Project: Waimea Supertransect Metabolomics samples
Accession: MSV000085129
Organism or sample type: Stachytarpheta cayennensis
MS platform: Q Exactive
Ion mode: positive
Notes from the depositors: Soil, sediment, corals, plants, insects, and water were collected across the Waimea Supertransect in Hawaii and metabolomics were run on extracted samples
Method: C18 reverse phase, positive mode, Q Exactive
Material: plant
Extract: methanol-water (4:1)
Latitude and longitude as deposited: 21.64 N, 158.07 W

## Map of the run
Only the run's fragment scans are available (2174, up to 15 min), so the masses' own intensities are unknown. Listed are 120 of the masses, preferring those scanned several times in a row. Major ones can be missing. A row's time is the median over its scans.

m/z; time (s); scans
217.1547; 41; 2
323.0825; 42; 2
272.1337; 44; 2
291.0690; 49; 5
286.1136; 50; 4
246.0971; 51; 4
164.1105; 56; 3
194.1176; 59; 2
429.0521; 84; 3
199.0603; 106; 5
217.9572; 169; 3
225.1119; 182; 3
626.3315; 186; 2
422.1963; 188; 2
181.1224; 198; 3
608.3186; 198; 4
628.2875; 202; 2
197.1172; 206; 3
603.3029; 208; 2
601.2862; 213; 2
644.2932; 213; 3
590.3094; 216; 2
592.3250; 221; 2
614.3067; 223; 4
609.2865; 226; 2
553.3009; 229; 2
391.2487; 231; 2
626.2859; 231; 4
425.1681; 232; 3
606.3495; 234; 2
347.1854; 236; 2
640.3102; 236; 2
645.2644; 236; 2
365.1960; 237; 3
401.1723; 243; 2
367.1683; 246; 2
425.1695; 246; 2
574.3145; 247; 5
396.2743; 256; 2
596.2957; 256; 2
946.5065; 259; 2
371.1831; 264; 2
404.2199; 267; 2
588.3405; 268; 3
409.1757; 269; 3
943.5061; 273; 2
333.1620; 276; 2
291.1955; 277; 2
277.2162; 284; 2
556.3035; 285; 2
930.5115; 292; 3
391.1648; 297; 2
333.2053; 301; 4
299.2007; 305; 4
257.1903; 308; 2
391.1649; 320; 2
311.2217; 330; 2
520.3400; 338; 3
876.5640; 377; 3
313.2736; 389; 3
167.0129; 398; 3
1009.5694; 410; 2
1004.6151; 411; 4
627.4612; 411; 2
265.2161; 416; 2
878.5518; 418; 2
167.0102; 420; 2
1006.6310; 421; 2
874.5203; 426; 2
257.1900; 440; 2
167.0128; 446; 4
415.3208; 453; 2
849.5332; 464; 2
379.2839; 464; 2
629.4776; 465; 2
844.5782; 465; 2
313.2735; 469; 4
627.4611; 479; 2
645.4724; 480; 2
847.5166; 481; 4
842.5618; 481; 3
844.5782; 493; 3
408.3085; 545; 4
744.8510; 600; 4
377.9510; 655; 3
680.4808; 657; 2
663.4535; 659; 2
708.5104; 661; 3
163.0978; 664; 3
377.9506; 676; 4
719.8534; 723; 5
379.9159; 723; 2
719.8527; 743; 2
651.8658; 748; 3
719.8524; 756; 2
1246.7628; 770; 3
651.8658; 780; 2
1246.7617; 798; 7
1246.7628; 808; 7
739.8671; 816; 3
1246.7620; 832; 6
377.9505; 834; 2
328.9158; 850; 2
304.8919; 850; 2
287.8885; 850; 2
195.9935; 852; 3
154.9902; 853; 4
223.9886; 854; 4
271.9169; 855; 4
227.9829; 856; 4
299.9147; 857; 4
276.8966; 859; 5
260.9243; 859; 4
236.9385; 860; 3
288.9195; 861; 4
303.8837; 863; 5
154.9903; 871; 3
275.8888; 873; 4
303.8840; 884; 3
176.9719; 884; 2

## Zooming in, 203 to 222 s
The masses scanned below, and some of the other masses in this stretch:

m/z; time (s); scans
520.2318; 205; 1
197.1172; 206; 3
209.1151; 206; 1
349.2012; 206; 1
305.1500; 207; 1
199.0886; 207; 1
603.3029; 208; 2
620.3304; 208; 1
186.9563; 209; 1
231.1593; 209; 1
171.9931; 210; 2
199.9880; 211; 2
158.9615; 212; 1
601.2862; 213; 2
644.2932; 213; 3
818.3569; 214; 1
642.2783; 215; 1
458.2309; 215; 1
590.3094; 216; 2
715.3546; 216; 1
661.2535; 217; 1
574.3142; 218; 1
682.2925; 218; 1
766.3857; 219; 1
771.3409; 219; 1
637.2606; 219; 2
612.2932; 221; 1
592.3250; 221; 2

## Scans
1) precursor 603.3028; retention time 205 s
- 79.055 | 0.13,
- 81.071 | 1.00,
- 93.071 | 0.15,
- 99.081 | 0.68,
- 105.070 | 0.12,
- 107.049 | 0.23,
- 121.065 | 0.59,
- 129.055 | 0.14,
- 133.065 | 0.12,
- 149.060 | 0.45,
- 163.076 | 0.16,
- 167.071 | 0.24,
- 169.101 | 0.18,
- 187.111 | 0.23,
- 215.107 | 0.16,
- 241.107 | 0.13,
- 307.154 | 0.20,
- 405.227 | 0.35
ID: By mass alone: 169.101 C13H13+, 129.055 C6H9O3+, 121.065 C8H9O+, 107.049 C7H7O+, 105.070 C8H9+, 99.081 C6H11O+, 93.071 C7H9+, 81.071 C6H9+, 79.055 C6H7+.

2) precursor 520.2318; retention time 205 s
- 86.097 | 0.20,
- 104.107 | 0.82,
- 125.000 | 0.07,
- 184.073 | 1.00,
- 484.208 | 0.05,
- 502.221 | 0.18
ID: By mass alone: 104.107 C5H14NO+, 86.097 C5H12N+. Ranked ion formulas (unconfirmed): C28H35NNaO7+, score 0.45.

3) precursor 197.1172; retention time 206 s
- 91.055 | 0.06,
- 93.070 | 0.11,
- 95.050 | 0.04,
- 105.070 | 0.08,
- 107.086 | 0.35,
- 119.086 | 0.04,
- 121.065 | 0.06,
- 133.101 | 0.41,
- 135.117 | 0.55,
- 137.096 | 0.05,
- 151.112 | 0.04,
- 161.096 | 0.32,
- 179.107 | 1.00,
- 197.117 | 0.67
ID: C11H16O3, seen as [M+H]+. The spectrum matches Loliolide, CC1(C)CC(O)CC2(C)OC(=O)C=C12 (MSI level 2). Belongs to Organoheterocyclic compounds > Benzofurans.
Peak assignments:
91.055: C7H7+
93.070: C7H9+
95.050: C6H7O+
105.070: C8H9+
107.086: C8H11+
119.086: C9H11+
121.065: C8H9O+
133.101: C10H13+
135.117: C10H15+
137.096: C9H13O+
151.112: C10H15O+
161.096: C11H13O+
179.107: C11H15O2+
197.117: precursor

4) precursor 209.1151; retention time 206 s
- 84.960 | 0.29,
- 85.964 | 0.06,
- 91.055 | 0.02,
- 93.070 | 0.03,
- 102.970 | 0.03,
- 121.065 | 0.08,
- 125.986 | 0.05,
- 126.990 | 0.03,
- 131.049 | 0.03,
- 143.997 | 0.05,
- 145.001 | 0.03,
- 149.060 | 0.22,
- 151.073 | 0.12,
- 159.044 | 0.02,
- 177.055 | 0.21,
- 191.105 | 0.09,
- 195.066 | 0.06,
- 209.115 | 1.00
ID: Tentative composition C10H18NaO3+. This spectrum alone may not be enough to confirm it.

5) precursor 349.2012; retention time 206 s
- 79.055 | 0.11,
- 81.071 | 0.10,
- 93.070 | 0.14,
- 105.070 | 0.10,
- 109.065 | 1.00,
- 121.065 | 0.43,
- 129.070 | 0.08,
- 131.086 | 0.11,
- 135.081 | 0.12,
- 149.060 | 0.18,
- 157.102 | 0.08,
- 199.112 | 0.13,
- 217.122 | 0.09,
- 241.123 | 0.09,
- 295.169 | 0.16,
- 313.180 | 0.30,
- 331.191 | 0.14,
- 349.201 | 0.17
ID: C20H29O5+; most likely C20H28O5 as [M+H]+. No structure assigned.
Peak assignments:
79.055: C6H7+
81.071: C6H9+
93.070: C7H9+
105.070: C8H9+
109.065: C7H9O+
121.065: C8H9O+
129.070: C10H9+
131.086: C10H11+
135.081: C9H11O+
149.060: C9H9O2+
157.102: C12H13+
199.112: C14H15O+
217.122: C14H17O2+
295.169: C20H23O2+
331.191: C20H27O4+
349.201: precursor

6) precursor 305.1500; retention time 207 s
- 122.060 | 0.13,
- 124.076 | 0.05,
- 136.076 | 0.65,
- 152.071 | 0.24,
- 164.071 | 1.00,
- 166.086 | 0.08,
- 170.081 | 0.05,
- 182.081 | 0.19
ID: The ion is C16H21N2O4+.
Peak assignments:
122.060: C7H8NO+
124.076: C7H10NO+
136.076: C8H10NO+
152.071: C8H10NO2+
164.071: C9H10NO2+
166.086: C9H12NO2+
170.081: C8H12NO3+
182.081: C9H12NO3+

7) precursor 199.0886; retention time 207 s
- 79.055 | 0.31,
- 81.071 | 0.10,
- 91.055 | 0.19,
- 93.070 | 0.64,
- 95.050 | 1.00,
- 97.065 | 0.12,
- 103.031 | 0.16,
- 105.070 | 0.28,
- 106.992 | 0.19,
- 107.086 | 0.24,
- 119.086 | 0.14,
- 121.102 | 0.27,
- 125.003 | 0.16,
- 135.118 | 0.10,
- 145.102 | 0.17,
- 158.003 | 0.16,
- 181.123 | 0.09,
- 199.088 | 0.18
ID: Tentative composition C11H16ClO+.
Peak assignments:
79.055: C6H7+
81.071: C6H9+
91.055: C7H7+
93.070: C7H9+
95.050: C6H7O+
97.065: C6H9O+
103.031: C5H8Cl+
105.070: C8H9+
107.086: C8H11+
119.086: C9H11+
121.102: C9H13+
135.118: C10H15+
145.102: C11H13+
199.088: precursor

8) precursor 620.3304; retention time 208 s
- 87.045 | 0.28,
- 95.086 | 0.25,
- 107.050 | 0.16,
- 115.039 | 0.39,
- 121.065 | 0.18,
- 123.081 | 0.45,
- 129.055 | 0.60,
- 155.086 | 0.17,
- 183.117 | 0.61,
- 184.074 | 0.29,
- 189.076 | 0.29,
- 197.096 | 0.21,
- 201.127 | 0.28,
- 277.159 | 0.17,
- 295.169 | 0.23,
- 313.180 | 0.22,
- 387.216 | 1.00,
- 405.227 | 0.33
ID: By mass alone: 155.086 C12H11+, 129.055 C6H9O3+, 123.081 C8H11O+, 121.065 C8H9O+, 115.039 C5H7O3+, 107.050 C7H7O+, 95.086 C7H11+, 87.045 C4H7O2+.

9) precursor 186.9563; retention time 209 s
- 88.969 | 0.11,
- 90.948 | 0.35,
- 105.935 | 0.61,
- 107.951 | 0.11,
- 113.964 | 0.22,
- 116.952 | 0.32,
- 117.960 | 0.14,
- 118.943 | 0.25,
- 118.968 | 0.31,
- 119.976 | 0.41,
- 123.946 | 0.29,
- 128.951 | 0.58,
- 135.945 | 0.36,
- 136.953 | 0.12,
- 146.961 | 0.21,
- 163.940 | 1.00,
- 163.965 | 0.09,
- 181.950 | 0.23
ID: Likely inorganic or metal-containing ion.

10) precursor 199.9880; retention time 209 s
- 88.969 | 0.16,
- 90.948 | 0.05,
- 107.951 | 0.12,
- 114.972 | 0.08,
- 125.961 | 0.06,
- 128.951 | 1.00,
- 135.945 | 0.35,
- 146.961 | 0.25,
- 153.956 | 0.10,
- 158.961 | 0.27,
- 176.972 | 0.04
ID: Likely inorganic or metal-containing ion.

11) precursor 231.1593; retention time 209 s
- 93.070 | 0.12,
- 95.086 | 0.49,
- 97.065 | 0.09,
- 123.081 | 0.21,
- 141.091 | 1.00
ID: C12H23O4+; most likely C12H22O4 as [M+H]+. No structure assigned.
Peak assignments:
93.070: C7H9+
95.086: C7H11+
97.065: C6H9O+
123.081: C8H11O+
141.091: C8H13O2+

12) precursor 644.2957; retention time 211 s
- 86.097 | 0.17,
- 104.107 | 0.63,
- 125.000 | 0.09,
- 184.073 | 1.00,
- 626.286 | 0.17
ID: Mass differences fit H2O to 626.286. Ranked ion formulas (unconfirmed): C34H41F3N3O6+, score 0.51; C32H48NNaO9P+, score 0.48. If right, neutral C34H40F3N3O6, [M+H]+. Assuming C34H41F3N3O6+: assigned ions: 626.286 C34H39F3N3O5+, 104.107 C5H14NO+, 86.097 C5H12N+.

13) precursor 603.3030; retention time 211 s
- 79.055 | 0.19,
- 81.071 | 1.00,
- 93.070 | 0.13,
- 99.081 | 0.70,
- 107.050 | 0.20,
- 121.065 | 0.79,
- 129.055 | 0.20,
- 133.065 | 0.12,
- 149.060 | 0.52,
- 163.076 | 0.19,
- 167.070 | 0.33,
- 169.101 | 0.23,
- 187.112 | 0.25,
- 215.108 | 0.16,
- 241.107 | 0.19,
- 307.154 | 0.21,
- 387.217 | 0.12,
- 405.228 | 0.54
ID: By mass alone: 129.055 C6H9O3+, 121.065 C8H9O+, 107.050 C7H7O+, 99.081 C6H11O+, 93.070 C7H9+, 81.071 C6H9+, 79.055 C6H7+. Ranked ion formulas (unconfirmed): C30H43N4O9+, score 0.09.

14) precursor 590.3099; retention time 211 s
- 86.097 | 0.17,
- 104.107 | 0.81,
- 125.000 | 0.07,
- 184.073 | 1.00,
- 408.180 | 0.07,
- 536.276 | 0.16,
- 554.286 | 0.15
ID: Tentative composition C28H49NO10P+.
Peak assignments:
86.097: C5H12N+
104.107: C5H14NO+
125.000: C2H6O4P+
184.073: C5H15NO4P+
408.180: C17H31NO8P+
536.276: C25H45O10P+•
Possible structures (probability):
2-(prostaglandin G2)-glycero-3-phosphocholine, CCCCCC(C=CC1C2CC(OO2)C1CC=CCCCC(=O)OC(CO)COP(=O)([O-])OCC[N+](C)(C)C)OO as [M+H-H2O]+ (7%)
CCC=CCC(O)C=CC1C2CC(OO2)C1CC=CCCCC(=O)OC(CO)COP(=O)([O-])OCC[N+](C)(C)C as [M+H]+ (in silico) (4%)
something else (89%)

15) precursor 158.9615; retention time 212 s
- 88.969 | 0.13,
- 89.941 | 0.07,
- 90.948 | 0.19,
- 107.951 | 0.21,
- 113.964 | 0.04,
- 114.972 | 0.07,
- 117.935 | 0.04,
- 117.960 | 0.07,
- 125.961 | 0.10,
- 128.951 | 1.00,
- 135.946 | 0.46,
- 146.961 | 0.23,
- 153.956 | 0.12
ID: Likely salt cluster ion.

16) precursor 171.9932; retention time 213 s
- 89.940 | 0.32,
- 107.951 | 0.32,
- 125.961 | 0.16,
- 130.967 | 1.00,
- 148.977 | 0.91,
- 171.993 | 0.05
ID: Likely inorganic or metal-containing ion.

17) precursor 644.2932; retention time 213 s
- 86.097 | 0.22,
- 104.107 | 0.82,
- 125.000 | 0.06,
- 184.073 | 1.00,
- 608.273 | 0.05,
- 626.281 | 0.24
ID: By mass alone: 104.107 C5H14NO+, 86.097 C5H12N+.

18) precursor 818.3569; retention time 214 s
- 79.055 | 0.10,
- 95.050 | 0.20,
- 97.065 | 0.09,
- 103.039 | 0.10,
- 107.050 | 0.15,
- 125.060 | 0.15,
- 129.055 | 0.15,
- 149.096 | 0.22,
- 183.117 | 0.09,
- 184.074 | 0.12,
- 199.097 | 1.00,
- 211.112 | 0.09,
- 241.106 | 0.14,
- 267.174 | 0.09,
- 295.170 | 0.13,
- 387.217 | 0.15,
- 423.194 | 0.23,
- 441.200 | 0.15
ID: By mass alone: 129.055 C6H9O3+, 125.060 C7H9O2+, 107.050 C7H7O+, 103.039 C4H7O3+, 97.065 C6H9O+, 95.050 C6H7O+, 79.055 C6H7+.

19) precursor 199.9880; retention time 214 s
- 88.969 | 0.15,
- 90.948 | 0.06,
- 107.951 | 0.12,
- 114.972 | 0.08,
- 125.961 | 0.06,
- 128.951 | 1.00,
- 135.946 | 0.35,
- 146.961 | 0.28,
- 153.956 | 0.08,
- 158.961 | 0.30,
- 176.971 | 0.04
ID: Likely inorganic or metal-containing ion.

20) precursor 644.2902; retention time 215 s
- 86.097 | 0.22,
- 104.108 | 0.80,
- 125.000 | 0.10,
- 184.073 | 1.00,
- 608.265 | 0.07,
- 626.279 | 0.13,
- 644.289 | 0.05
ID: By mass alone: 104.108 C5H14NO+, 86.097 C5H12N+.

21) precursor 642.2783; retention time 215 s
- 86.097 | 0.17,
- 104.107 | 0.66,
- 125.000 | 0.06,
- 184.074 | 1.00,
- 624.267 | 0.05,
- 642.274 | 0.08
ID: By mass alone: 104.107 C5H14NO+, 86.097 C5H12N+.

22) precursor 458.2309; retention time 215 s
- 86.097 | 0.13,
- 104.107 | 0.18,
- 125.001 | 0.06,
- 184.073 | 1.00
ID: By mass alone: 104.107 C5H14NO+, 86.097 C5H12N+.

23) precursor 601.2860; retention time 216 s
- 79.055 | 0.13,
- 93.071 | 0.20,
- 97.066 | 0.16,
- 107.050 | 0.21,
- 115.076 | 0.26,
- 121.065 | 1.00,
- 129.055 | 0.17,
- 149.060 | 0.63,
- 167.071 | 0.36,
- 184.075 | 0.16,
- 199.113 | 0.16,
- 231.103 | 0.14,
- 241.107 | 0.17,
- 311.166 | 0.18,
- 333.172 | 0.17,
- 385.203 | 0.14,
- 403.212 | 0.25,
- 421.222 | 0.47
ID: Mass differences fit C6H12O6 to 421.222. By mass alone: 167.071 C9H11O3+, 129.055 C6H9O3+, 121.065 C8H9O+, 115.076 C6H11O2+, 107.050 C7H7O+.

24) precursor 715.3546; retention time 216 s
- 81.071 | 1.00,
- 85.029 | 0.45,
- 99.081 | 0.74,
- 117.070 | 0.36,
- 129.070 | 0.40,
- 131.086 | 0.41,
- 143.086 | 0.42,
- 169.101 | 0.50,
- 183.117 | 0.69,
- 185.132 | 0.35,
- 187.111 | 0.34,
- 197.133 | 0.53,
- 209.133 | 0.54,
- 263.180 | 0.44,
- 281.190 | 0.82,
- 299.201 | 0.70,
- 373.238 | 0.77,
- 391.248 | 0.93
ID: Tentative composition C35H55O15+.
Peak assignments:
81.071: C6H9+
85.029: C4H5O2+
99.081: C6H11O+
117.070: C9H9+
129.070: C10H9+
131.086: C10H11+
143.086: C11H11+
169.101: C13H13+
183.117: C14H15+
185.132: C14H17+
197.133: C15H17+
209.133: C16H17+
263.180: C20H23+
281.190: C20H25O+
299.201: C20H27O2+
373.238: C23H33O4+
391.248: C23H35O5+

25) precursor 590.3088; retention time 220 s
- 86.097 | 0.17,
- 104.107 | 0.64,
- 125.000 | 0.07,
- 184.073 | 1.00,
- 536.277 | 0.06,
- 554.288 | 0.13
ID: Tentative composition C28H49NO10P+.
Peak assignments:
86.097: C5H12N+
104.107: C5H14NO+
125.000: C2H6O4P+
184.073: C5H15NO4P+
536.277: C28H43NO7P+
554.288: C28H45NO8P+
Possible structures (probability):
2-(prostaglandin G2)-glycero-3-phosphocholine, CCCCCC(C=CC1C2CC(OO2)C1CC=CCCCC(=O)OC(CO)COP(=O)([O-])OCC[N+](C)(C)C)OO as [M+H-H2O]+ (7%)
CCC=CCC(O)C=CC1C2CC(OO2)C1CC=CCCCC(=O)OC(CO)COP(=O)([O-])OCC[N+](C)(C)C as [M+H]+ (in silico) (4%)
something else (89%)

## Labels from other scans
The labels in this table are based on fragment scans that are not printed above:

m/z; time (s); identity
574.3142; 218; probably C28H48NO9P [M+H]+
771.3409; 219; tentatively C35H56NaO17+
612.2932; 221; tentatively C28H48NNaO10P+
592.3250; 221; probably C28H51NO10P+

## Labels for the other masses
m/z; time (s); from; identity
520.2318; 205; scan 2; unknown
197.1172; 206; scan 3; putatively Loliolide, C11H16O3 [M+H]+
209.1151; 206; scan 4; tentatively C10H18NaO3+
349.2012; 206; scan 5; probably C20H28O5 [M+H]+
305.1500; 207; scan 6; C16H21N2O4+
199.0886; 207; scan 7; tentatively C11H16ClO+
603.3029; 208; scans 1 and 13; unknown
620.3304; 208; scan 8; unknown
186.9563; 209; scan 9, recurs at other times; probably an inorganic or metal-containing ion (perhaps background, or a peak's tail)
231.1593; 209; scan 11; probably C12H22O4 [M+H]+
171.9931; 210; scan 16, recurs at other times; probably an inorganic or metal-containing ion (perhaps background, or a peak's tail)
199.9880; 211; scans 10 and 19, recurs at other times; probably an inorganic or metal-containing ion (perhaps background, or a peak's tail)
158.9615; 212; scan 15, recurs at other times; probably a salt cluster ion (perhaps background, or a peak's tail)
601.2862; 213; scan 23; unknown
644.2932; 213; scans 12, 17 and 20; unknown
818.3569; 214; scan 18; unknown
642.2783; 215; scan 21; unknown
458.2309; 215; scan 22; unknown
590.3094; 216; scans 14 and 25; tentatively C28H49NO10P+
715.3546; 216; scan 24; tentatively C35H55O15+
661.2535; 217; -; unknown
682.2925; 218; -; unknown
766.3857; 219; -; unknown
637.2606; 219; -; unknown